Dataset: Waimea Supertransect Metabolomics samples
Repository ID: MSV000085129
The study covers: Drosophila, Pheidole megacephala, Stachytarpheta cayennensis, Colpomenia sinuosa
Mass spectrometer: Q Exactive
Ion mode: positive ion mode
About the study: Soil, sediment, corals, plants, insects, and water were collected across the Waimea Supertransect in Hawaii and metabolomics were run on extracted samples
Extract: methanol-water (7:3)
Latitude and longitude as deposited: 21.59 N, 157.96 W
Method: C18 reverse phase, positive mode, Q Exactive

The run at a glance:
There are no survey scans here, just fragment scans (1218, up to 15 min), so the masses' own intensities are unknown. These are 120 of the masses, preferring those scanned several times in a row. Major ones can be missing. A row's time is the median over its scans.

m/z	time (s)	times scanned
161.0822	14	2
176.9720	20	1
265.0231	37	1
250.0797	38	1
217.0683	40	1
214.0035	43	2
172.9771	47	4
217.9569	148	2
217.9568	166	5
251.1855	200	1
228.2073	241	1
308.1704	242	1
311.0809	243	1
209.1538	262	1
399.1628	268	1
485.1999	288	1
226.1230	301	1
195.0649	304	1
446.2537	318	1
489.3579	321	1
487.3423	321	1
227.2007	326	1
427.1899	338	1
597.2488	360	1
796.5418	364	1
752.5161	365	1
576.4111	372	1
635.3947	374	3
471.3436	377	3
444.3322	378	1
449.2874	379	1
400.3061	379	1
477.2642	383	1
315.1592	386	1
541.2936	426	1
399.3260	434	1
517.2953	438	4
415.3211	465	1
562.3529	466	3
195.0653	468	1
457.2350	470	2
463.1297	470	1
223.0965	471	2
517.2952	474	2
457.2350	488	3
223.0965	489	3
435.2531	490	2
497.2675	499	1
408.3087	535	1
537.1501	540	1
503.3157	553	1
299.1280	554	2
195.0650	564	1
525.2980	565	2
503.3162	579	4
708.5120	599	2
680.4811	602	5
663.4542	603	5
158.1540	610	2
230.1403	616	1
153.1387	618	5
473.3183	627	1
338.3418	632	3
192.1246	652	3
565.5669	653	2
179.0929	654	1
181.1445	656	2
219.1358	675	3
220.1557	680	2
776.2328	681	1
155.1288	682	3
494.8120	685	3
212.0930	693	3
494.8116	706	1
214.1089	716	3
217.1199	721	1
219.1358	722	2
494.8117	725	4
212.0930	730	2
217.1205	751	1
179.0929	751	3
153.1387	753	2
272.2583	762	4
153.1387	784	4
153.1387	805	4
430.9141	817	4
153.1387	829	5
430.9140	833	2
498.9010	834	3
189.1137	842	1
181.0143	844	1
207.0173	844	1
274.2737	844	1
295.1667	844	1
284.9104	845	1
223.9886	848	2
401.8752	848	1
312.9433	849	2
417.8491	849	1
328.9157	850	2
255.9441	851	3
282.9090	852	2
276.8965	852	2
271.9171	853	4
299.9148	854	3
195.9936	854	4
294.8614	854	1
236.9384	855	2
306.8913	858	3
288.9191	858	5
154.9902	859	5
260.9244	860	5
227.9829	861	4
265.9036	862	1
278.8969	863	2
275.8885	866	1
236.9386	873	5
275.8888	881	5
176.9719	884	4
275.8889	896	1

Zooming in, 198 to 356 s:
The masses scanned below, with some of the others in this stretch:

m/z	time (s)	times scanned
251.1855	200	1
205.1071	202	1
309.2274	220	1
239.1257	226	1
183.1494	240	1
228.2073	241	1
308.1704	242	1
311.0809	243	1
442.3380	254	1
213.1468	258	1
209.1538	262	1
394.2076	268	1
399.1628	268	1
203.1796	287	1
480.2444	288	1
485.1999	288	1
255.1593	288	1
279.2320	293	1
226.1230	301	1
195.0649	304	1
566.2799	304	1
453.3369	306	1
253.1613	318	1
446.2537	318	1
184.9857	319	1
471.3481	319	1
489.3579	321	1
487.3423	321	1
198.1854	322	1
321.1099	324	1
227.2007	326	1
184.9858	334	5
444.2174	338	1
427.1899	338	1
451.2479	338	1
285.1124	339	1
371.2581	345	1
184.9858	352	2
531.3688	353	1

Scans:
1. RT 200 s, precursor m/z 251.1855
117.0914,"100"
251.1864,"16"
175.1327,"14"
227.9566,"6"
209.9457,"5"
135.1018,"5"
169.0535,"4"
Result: Ion C12H27O5+, likely [M+H]+ of C12H26O5; structure open. Confidence 0.98. Class: Organooxygen compounds.
Ranked candidates for C12H26O5 [M+H]+: CC(O)COCC(C)OC(C)COCC(C)O 29% | Tetrapropylene glycol, CC(O)COC(C)COC(C)COC(C)CO 18% | CC(O)COC(C)COCC(C)OCC(C)O 17% | 1-[2-[2-(2-hydroxypropoxy)propoxy]propoxy]propan-2-ol, CC(O)COCC(C)OCC(C)OCC(C)O 9% | 3-[3-[3-(3-hydroxypropoxy)propoxy]propoxy]propan-1-ol, OCCCOCCCOCCCOCCCO 9% | other 18%
Peaks: m/z 117.0914 C6H13O2+ | m/z 135.1018 C6H15O3+ | m/z 175.1327 C9H19O3+ | m/z 251.1864 C12H27O5+ precursor

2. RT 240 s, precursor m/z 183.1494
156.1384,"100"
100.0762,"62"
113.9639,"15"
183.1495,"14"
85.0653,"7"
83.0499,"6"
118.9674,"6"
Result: Ion formula C10H19N2O+; adduct and structure open. Confidence 0.99.
Peaks: m/z 83.0499 C5H7O+ | m/z 85.0653 C5H9O+ | m/z 100.0762 C5H10NO+ | m/z 156.1384 C9H18NO+ | m/z 183.1495 C10H19N2O+ precursor

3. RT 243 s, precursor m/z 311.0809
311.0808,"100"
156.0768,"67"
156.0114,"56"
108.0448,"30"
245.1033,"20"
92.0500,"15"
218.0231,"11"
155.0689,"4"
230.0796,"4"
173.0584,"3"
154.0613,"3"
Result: C12H14N4O4S, seen as [M+H]+. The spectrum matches Sulfadimethoxine, COc1cc(NS(=O)(=O)c2ccc(N)cc2)nc(OC)n1 (MSI level 2).
Peaks: m/z 92.0500 C6H6N+ (piece *c1ccc(N)cc1) | m/z 108.0448 C6H6NO+ | m/z 154.0613 C6H8N3O2+ (piece *Nc1cc(OC)nc(OC)n1) | m/z 156.0114 C6H6NO2S+ (piece *S(=O)(=O)c1ccc(N)cc1) | m/z 156.0768 C6H10N3O2+ (piece *Nc1cc(OC)nc(OC)n1) | m/z 218.0231 C6H8N3O4S+ (piece *S(=O)(=O)Nc1cc(OC)nc(OC)n1) | m/z 245.1033 C12H13N4O2+ | m/z 311.0808 C12H15N4O4S+ precursor

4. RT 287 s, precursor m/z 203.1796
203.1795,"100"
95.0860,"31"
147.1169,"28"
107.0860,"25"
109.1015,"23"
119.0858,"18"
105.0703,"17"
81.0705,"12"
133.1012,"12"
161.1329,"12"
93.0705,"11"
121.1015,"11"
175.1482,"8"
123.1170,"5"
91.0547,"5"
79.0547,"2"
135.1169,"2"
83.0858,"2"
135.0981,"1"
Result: Ion formula C15H23+; adduct and structure open. Confidence 1.00.
Peaks: m/z 79.0547 C6H7+ | m/z 81.0705 C6H9+ | m/z 83.0858 C6H11+ | m/z 91.0547 C7H7+ | m/z 93.0705 C7H9+ | m/z 95.0860 C7H11+ | m/z 105.0703 C8H9+ | m/z 107.0860 C8H11+ | m/z 109.1015 C8H13+ | m/z 119.0858 C9H11+ | m/z 121.1015 C9H13+ | m/z 123.1170 C9H15+ | m/z 133.1012 C10H13+ | m/z 135.1169 C10H15+ | m/z 147.1169 C11H15+ | m/z 161.1329 C12H17+ | m/z 175.1482 C13H19+ | m/z 203.1795 C15H23+ precursor

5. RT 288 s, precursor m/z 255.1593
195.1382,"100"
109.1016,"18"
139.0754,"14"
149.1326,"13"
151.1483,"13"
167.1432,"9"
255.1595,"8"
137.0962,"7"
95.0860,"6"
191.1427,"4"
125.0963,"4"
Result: Ion formula C14H23O4+; adduct and structure open. Confidence 0.99.
Peaks: m/z 95.0860 C7H11+ | m/z 109.1016 C8H13+ | m/z 125.0963 C8H13O+ | m/z 137.0962 C9H13O+ | m/z 139.0754 C8H11O2+ | m/z 149.1326 C11H17+ | m/z 151.1483 C11H19+ | m/z 167.1432 C11H19O+ | m/z 191.1427 C13H19O+ | m/z 195.1382 C12H19O2+ | m/z 255.1595 C14H23O4+ precursor

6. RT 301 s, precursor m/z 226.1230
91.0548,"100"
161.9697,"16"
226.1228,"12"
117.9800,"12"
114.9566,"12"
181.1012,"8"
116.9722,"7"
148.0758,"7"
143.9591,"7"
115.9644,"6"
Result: Ion formula C15H16NO+; adduct and structure open. Confidence 0.93. Class: Benzene and substituted derivatives.
Peaks: m/z 91.0548 C7H7+ | m/z 148.0758 C9H10NO+ | m/z 181.1012 C14H13+ | m/z 226.1228 C15H16NO+ precursor

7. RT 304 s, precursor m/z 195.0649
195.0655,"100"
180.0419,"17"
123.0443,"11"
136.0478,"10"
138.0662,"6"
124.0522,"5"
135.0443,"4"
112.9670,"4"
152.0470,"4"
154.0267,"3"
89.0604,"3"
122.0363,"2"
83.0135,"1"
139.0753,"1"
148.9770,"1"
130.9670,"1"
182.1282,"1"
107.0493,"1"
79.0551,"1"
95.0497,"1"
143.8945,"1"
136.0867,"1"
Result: Ion formula C10H11O4+; adduct and structure open. Confidence 0.97.
Peaks: m/z 79.0551 C6H7+ | m/z 83.0135 C4H3O2+ | m/z 95.0497 C6H7O+ | m/z 107.0493 C7H7O+ | m/z 122.0363 C7H6O2+• | m/z 123.0443 C7H7O2+ | m/z 124.0522 C7H8O2+• | m/z 135.0443 C8H7O2+ | m/z 139.0753 C8H11O2+ | m/z 152.0470 C8H8O3+• | m/z 154.0267 C7H6O4+• | m/z 180.0419 C9H8O4+• | m/z 195.0655 C10H11O4+ precursor

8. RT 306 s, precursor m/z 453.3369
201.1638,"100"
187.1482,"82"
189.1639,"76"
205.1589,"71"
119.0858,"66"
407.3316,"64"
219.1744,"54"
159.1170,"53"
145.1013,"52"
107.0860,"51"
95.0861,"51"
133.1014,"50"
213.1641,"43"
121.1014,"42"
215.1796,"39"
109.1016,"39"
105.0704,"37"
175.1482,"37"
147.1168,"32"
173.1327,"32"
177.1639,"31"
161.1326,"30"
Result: Ion formula C30H45O3+; adduct and structure open. Confidence 1.00.
Peaks: m/z 95.0861 C7H11+ | m/z 105.0704 C8H9+ | m/z 107.0860 C8H11+ | m/z 109.1016 C8H13+ | m/z 119.0858 C9H11+ | m/z 121.1014 C9H13+ | m/z 133.1014 C10H13+ | m/z 145.1013 C11H13+ | m/z 147.1168 C11H15+ | m/z 159.1170 C12H15+ | m/z 161.1326 C12H17+ | m/z 173.1327 C13H17+ | m/z 175.1482 C13H19+ | m/z 177.1639 C13H21+ | m/z 187.1482 C14H19+ | m/z 189.1639 C14H21+ | m/z 201.1638 C15H21+ | m/z 205.1589 C14H21O+ | m/z 213.1641 C16H21+ | m/z 215.1796 C16H23+ | m/z 219.1744 C15H23O+ | m/z 407.3316 C29H43O+

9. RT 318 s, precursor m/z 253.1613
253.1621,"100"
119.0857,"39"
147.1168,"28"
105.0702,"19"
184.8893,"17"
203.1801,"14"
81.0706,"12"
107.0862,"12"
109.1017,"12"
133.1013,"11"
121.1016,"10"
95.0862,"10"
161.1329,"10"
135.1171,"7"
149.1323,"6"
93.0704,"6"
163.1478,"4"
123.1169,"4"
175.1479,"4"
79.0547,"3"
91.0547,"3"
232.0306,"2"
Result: Tentative composition C15H25OS+. Confidence 0.58.
Peaks: m/z 79.0547 C6H7+ | m/z 81.0706 C6H9+ | m/z 91.0547 C7H7+ | m/z 93.0704 C7H9+ | m/z 95.0862 C7H11+ | m/z 105.0702 C8H9+ | m/z 107.0862 C8H11+ | m/z 109.1017 C8H13+ | m/z 119.0857 C9H11+ | m/z 121.1016 C9H13+ | m/z 123.1169 C9H15+ | m/z 133.1013 C10H13+ | m/z 135.1171 C10H15+ | m/z 147.1168 C11H15+ | m/z 149.1323 C11H17+ | m/z 161.1329 C12H17+ | m/z 163.1478 C12H19+ | m/z 175.1479 C13H19+ | m/z 203.1801 C15H23+ | m/z 253.1621 C15H25OS+ precursor

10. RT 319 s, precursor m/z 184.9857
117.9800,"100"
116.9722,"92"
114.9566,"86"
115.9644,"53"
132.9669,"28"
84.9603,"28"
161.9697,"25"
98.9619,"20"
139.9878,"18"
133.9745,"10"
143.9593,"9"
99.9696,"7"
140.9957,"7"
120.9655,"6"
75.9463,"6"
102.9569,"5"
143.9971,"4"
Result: Likely inorganic or metal-containing ion. Confidence 0.80.

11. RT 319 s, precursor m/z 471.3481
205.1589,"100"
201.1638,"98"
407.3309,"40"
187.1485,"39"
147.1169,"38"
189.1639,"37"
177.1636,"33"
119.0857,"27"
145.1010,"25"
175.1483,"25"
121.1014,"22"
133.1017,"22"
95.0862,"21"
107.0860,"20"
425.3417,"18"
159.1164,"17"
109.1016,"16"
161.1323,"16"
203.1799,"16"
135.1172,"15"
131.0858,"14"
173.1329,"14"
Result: Ion formula C30H47O4+; adduct and structure open. Confidence 1.00. Class: Prenol lipids.
Peaks: m/z 95.0862 C7H11+ | m/z 107.0860 C8H11+ | m/z 109.1016 C8H13+ | m/z 119.0857 C9H11+ | m/z 121.1014 C9H13+ | m/z 131.0858 C10H11+ | m/z 133.1017 C10H13+ | m/z 135.1172 C10H15+ | m/z 145.1010 C11H13+ | m/z 147.1169 C11H15+ | m/z 159.1164 C12H15+ | m/z 161.1323 C12H17+ | m/z 173.1329 C13H17+ | m/z 175.1483 C13H19+ | m/z 177.1636 C13H21+ | m/z 187.1485 C14H19+ | m/z 189.1639 C14H21+ | m/z 201.1638 C15H21+ | m/z 203.1799 C15H23+ | m/z 205.1589 C14H21O+ | m/z 407.3309 C29H43O+ | m/z 425.3417 C29H45O2+

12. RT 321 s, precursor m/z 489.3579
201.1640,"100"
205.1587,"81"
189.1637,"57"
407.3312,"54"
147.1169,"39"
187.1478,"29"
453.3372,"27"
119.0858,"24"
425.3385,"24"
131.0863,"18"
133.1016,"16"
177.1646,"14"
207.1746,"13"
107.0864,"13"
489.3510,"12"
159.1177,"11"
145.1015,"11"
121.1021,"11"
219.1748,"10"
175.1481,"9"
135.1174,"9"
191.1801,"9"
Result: Level 3: C30H48O5 | [M+H]+ | euscaphic acid or isomer | CC1CCC2(C(=O)O)CCC3(C)C(=CCC4C5(C)CC(O)C(O)C(C)(C)C5CCC43C)C2C1(C)O.
Peaks: m/z 107.0864 C8H11+ | m/z 119.0858 C9H11+ | m/z 121.1021 C9H13+ | m/z 131.0863 C10H11+ | m/z 133.1016 C10H13+ | m/z 135.1174 C10H15+ | m/z 145.1015 C11H13+ | m/z 147.1169 C11H15+ | m/z 159.1177 C12H15+ | m/z 175.1481 C13H19+ | m/z 177.1646 C13H21+ | m/z 187.1478 C14H19+ | m/z 189.1637 C14H21+ | m/z 191.1801 C14H23+ | m/z 201.1640 C15H21+ | m/z 205.1587 C14H21O+ | m/z 207.1746 C14H23O+ | m/z 219.1748 C15H23O+ | m/z 407.3312 C29H43O+ | m/z 453.3372 C30H45O3+

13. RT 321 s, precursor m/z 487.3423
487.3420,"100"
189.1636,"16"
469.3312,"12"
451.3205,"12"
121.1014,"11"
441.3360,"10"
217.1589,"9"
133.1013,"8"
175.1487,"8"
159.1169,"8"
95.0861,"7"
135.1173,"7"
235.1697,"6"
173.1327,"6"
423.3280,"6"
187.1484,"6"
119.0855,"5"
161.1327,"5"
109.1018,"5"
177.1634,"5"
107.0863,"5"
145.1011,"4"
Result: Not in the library, but it fragments like Maslinic acid (CC1(C)CCC2(C(=O)O)CCC3(C)C(=CCC4C5(C)CC(O)C(O)C(C)(C)C5CCC43C)C2C1) offset by +13.9793 = +O -H2. Ion C30H47O5+, neutral C30H46O5. The formula is firmer than the structure.
Peaks: m/z 95.0861 C7H11+ | m/z 107.0863 C8H11+ | m/z 109.1018 C8H13+ | m/z 119.0855 C9H11+ | m/z 121.1014 C9H13+ | m/z 133.1013 C10H13+ | m/z 135.1173 C10H15+ | m/z 145.1011 C11H13+ | m/z 159.1169 C12H15+ | m/z 161.1327 C12H17+ | m/z 173.1327 C13H17+ | m/z 175.1487 C13H19+ | m/z 177.1634 C13H21+ | m/z 187.1484 C14H19+ | m/z 189.1636 C14H21+ | m/z 217.1589 C15H21O+ | m/z 423.3280 C29H43O2+ | m/z 441.3360 C29H45O3+ | m/z 451.3205 C30H43O3+ | m/z 487.3420 C30H47O5+ precursor

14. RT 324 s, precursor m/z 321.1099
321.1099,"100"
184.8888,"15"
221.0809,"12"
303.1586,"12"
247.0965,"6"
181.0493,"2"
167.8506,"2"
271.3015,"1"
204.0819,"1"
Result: Ion formula C18H18NaO4+; adduct and structure open. This ion alone may not settle the call.

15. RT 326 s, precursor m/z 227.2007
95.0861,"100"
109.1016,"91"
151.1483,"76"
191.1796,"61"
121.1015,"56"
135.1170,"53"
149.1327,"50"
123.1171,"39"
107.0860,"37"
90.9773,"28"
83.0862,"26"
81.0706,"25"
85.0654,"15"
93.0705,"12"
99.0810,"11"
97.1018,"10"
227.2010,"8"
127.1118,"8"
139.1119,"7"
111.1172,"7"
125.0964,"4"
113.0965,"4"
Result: Ion formula C14H27O2+; adduct and structure open. Confidence 1.00.
Peaks: m/z 81.0706 C6H9+ | m/z 83.0862 C6H11+ | m/z 85.0654 C5H9O+ | m/z 93.0705 C7H9+ | m/z 95.0861 C7H11+ | m/z 97.1018 C7H13+ | m/z 99.0810 C6H11O+ | m/z 107.0860 C8H11+ | m/z 109.1016 C8H13+ | m/z 111.1172 C8H15+ | m/z 113.0965 C7H13O+ | m/z 121.1015 C9H13+ | m/z 123.1171 C9H15+ | m/z 125.0964 C8H13O+ | m/z 127.1118 C8H15O+ | m/z 139.1119 C9H15O+ | m/z 149.1327 C11H17+ | m/z 151.1483 C11H19+ | m/z 191.1796 C14H23+ | m/z 227.2010 C14H27O2+ precursor

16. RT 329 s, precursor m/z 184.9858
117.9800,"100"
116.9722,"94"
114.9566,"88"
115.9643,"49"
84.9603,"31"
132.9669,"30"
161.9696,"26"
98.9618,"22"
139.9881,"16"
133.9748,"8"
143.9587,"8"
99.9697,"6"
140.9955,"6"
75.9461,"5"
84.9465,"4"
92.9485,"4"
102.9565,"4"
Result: Likely inorganic or metal-containing ion. Confidence 0.80.

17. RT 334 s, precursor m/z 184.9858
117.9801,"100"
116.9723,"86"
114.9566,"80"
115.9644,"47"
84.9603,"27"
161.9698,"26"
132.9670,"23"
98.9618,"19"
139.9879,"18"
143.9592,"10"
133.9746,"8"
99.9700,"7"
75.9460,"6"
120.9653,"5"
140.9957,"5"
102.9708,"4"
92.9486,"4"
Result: Likely inorganic or metal-containing ion. Confidence 0.80.

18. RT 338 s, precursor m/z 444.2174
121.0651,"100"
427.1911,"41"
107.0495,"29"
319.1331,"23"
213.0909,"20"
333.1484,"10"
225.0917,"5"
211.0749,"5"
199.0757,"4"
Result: Ion C28H30NO4+, likely [M+NH4]+ of C28H26O4; structure open. Confidence 0.99.
Ranked candidates for C28H26O4 [M+NH4]+: Oc1ccc(CCc2ccc(Oc3cc(CCc4cccc(O)c4)ccc3O)cc2)cc1 14% | Oc1ccc(CCc2ccc(O)c(Oc3ccc(CCc4cccc(O)c4)cc3)c2)cc1 13% | Perrottetin E 2, Oc1cccc(CCc2ccc(Oc3cc(CCc4cccc(O)c4)ccc3O)cc2)c1 6% | Oc1ccc(CCc2ccc(O)c(Oc3cccc(CCc4cccc(O)c4)c3)c2)cc1 5% | Oc1cccc(CCc2cccc(Oc3cc(CCc4cccc(O)c4)ccc3O)c2)c1 5% | other 57%
Peaks: m/z 107.0495 C7H7O+ | m/z 121.0651 C8H9O+ | m/z 199.0757 C13H11O2+ | m/z 211.0749 C14H11O2+ | m/z 213.0909 C14H13O2+ | m/z 225.0917 C15H13O2+ | m/z 319.1331 C21H19O3+ | m/z 333.1484 C22H21O3+ | m/z 427.1911 C28H27O4+

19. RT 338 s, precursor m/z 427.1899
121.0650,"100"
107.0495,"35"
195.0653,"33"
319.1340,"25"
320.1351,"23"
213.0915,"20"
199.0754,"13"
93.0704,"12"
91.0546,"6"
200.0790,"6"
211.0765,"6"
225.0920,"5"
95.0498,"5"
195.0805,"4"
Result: Elutes with scan 18, and the two masses fit one molecule, C28H26O4, as [M+NH4]+ there and [M+H]+ here. The ion is then C28H27O4+.
Ranked candidates for C28H26O4 [M+H]+: Oc1cccc(CCc2ccc(O)c(-c3cc(CCc4cccc(O)c4)ccc3O)c2)c1 4% | Perrottetin E 2, Oc1cccc(CCc2ccc(Oc3cc(CCc4cccc(O)c4)ccc3O)cc2)c1 3% | Oc1ccc(CCc2ccc(Oc3cc(CCc4cccc(O)c4)ccc3O)cc2)cc1 3% | other 90%
Peaks: m/z 91.0546 C7H7+ | m/z 93.0704 C7H9+ | m/z 95.0498 C6H7O+ | m/z 107.0495 C7H7O+ | m/z 121.0650 C8H9O+ | m/z 195.0653 C10H11O4+ | m/z 195.0805 C14H11O+ | m/z 199.0754 C13H11O2+ | m/z 211.0765 C14H11O2+ | m/z 213.0915 C14H13O2+ | m/z 225.0920 C15H13O2+ | m/z 319.1340 C21H19O3+

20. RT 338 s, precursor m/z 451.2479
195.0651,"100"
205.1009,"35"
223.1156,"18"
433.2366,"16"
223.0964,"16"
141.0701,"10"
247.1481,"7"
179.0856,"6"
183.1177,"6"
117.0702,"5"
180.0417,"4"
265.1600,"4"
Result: Tentative composition C28H35O5+. Confidence 0.80.
Peaks: m/z 117.0702 C9H9+ | m/z 141.0701 C11H9+ | m/z 179.0856 C14H11+ | m/z 183.1177 C14H15+ | m/z 195.0651 C10H11O4+ | m/z 205.1009 C16H13+ | m/z 223.0964 C12H15O4+ | m/z 247.1481 C19H19+ | m/z 265.1600 C19H21O+ | m/z 433.2366 C28H33O4+

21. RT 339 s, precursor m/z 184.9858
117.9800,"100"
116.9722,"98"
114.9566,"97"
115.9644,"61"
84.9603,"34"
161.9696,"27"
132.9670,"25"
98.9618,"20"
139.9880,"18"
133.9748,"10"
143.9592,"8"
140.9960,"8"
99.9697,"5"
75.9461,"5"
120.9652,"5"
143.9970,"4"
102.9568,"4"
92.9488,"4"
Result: Likely inorganic or metal-containing ion. Confidence 0.80.

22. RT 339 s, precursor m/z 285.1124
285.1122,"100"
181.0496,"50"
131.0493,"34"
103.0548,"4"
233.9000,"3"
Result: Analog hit: Pinocembrin | O=C1CC(c2ccccc2)Oc2cc(O)cc(O)c21 | [M+H]+ | delta +28.0313 | +C2H4. Likely C17H16O4, observed as [M+H]+.
Peaks: m/z 103.0548 C8H7+ | m/z 131.0493 C9H7O+ | m/z 181.0496 C9H9O4+ | m/z 285.1122 C17H17O4+ precursor

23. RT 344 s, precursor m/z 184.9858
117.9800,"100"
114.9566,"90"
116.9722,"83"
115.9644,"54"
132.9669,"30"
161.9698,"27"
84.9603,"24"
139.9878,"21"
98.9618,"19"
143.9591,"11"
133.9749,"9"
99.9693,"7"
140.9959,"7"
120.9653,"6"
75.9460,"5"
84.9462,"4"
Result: Likely inorganic or metal-containing ion. Confidence 0.80.

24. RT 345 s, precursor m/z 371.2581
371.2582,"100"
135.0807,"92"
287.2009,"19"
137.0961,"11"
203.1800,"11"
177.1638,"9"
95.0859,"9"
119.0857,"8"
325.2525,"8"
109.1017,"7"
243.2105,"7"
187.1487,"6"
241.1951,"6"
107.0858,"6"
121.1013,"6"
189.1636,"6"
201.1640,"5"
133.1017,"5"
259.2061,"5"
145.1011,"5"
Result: Ion formula C24H35O3+; adduct and structure open. Confidence 1.00.
Peaks: m/z 95.0859 C7H11+ | m/z 107.0858 C8H11+ | m/z 109.1017 C8H13+ | m/z 119.0857 C9H11+ | m/z 121.1013 C9H13+ | m/z 133.1017 C10H13+ | m/z 135.0807 C9H11O+ | m/z 137.0961 C9H13O+ | m/z 145.1011 C11H13+ | m/z 177.1638 C13H21+ | m/z 187.1487 C14H19+ | m/z 189.1636 C14H21+ | m/z 201.1640 C15H21+ | m/z 203.1800 C15H23+ | m/z 241.1951 C18H25+ | m/z 243.2105 C18H27+ | m/z 259.2061 C18H27O+ | m/z 287.2009 C19H27O2+ | m/z 325.2525 C23H33O+ | m/z 371.2582 C24H35O3+ precursor

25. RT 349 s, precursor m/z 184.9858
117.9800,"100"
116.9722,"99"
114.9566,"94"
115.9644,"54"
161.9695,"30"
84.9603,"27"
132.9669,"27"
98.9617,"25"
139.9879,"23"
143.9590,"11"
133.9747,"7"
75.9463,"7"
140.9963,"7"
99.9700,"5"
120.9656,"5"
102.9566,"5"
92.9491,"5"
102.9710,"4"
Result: Likely inorganic or metal-containing ion. Confidence 0.80.

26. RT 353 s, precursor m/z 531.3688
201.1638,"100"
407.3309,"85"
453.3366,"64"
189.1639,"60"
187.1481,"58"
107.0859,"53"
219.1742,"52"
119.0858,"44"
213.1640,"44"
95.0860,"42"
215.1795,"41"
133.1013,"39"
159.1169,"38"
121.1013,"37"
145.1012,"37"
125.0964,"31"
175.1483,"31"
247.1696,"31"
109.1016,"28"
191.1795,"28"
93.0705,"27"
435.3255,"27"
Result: Ion C32H51O6+, likely [M+H]+ of C32H50O6; structure open. Confidence 0.72. Class: Prenol lipids.
Peaks: m/z 93.0705 C7H9+ | m/z 95.0860 C7H11+ | m/z 107.0859 C8H11+ | m/z 109.1016 C8H13+ | m/z 119.0858 C9H11+ | m/z 121.1013 C9H13+ | m/z 125.0964 C8H13O+ | m/z 133.1013 C10H13+ | m/z 145.1012 C11H13+ | m/z 159.1169 C12H15+ | m/z 175.1483 C13H19+ | m/z 187.1481 C14H19+ | m/z 189.1639 C14H21+ | m/z 191.1795 C14H23+ | m/z 201.1638 C15H21+ | m/z 213.1640 C16H21+ | m/z 215.1795 C16H23+ | m/z 219.1742 C15H23O+ | m/z 247.1696 C16H23O2+ | m/z 407.3309 C29H43O+ | m/z 435.3255 C30H43O2+ | m/z 453.3366 C30H45O3+

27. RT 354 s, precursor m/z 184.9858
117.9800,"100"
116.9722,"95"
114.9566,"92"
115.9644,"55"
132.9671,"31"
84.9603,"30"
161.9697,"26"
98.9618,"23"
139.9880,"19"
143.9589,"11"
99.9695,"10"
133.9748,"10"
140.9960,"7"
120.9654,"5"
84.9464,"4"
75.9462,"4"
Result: Likely inorganic or metal-containing ion. Confidence 0.80.

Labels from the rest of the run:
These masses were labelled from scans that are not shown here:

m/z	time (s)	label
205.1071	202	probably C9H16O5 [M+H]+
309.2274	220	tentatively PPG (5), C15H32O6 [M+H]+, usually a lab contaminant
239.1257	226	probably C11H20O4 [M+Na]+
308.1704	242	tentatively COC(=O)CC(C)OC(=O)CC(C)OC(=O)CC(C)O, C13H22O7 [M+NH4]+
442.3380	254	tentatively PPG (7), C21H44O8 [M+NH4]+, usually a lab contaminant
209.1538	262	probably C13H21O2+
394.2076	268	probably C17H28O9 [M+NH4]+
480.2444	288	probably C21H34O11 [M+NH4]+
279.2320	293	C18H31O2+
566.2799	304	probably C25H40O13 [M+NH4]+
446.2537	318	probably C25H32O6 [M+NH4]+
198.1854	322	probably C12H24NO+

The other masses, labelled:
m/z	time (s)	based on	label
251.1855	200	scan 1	probably C12H26O5 [M+H]+
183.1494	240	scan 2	C10H19N2O+
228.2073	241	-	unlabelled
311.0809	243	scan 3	putatively Sulfadimethoxine, C12H14N4O4S [M+H]+, often an added standard
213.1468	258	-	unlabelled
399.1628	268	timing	probably [M+Na]+ of the molecule that gives 394.2076 (C17H28O9)
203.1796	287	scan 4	C15H23+
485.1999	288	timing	probably [M+Na]+ of the molecule that gives 480.2444 (C21H34O11)
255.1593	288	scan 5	C14H23O4+
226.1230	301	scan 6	C15H16NO+
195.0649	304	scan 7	C10H11O4+
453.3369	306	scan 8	C30H45O3+
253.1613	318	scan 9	tentatively C15H25OS+
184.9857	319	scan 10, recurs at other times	probably an inorganic or metal-containing ion (perhaps background, or a peak's tail)
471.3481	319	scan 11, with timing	probably [M+H-H2O]+ of the molecule that gives 489.3579 (tentatively euscaphic acid or an isomer)
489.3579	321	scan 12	tentatively euscaphic acid or an isomer, C30H48O5 [M+H]+
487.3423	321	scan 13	C30H47O5+
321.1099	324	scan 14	probably C18H18NaO4+
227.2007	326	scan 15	C14H27O2+
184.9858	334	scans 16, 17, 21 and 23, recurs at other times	probably an inorganic or metal-containing ion (perhaps background, or a peak's tail)
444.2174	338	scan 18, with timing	probably [M+NH4]+ of the molecule that gives 427.1899 (C28H26O4)
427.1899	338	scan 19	probably C28H26O4 [M+H]+
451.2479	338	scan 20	tentatively C28H35O5+
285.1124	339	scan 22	probably C17H16O4 [M+H]+
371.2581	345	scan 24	C24H35O3+
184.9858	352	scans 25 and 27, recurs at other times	probably an inorganic or metal-containing ion (perhaps background, or a peak's tail)
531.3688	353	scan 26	probably C32H50O6 [M+H]+

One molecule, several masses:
- At 268 s, 2 masses probably come from one molecule, C17H28O9: 394.2076 [M+NH4]+ and 399.1628 [M+Na]+.
- At 288 s, 2 masses probably come from one molecule, C21H34O11: 480.2444 [M+NH4]+ and 485.1999 [M+Na]+.
- At 321 s, 2 masses probably come from one molecule, tentatively euscaphic acid or an isomer (C30H48O5): 489.3579 [M+H]+ and 471.3481 [M+H-H2O]+.
- At 338 s, 2 masses probably come from one molecule, C28H26O4: 427.1899 [M+H]+ and 444.2174 [M+NH4]+.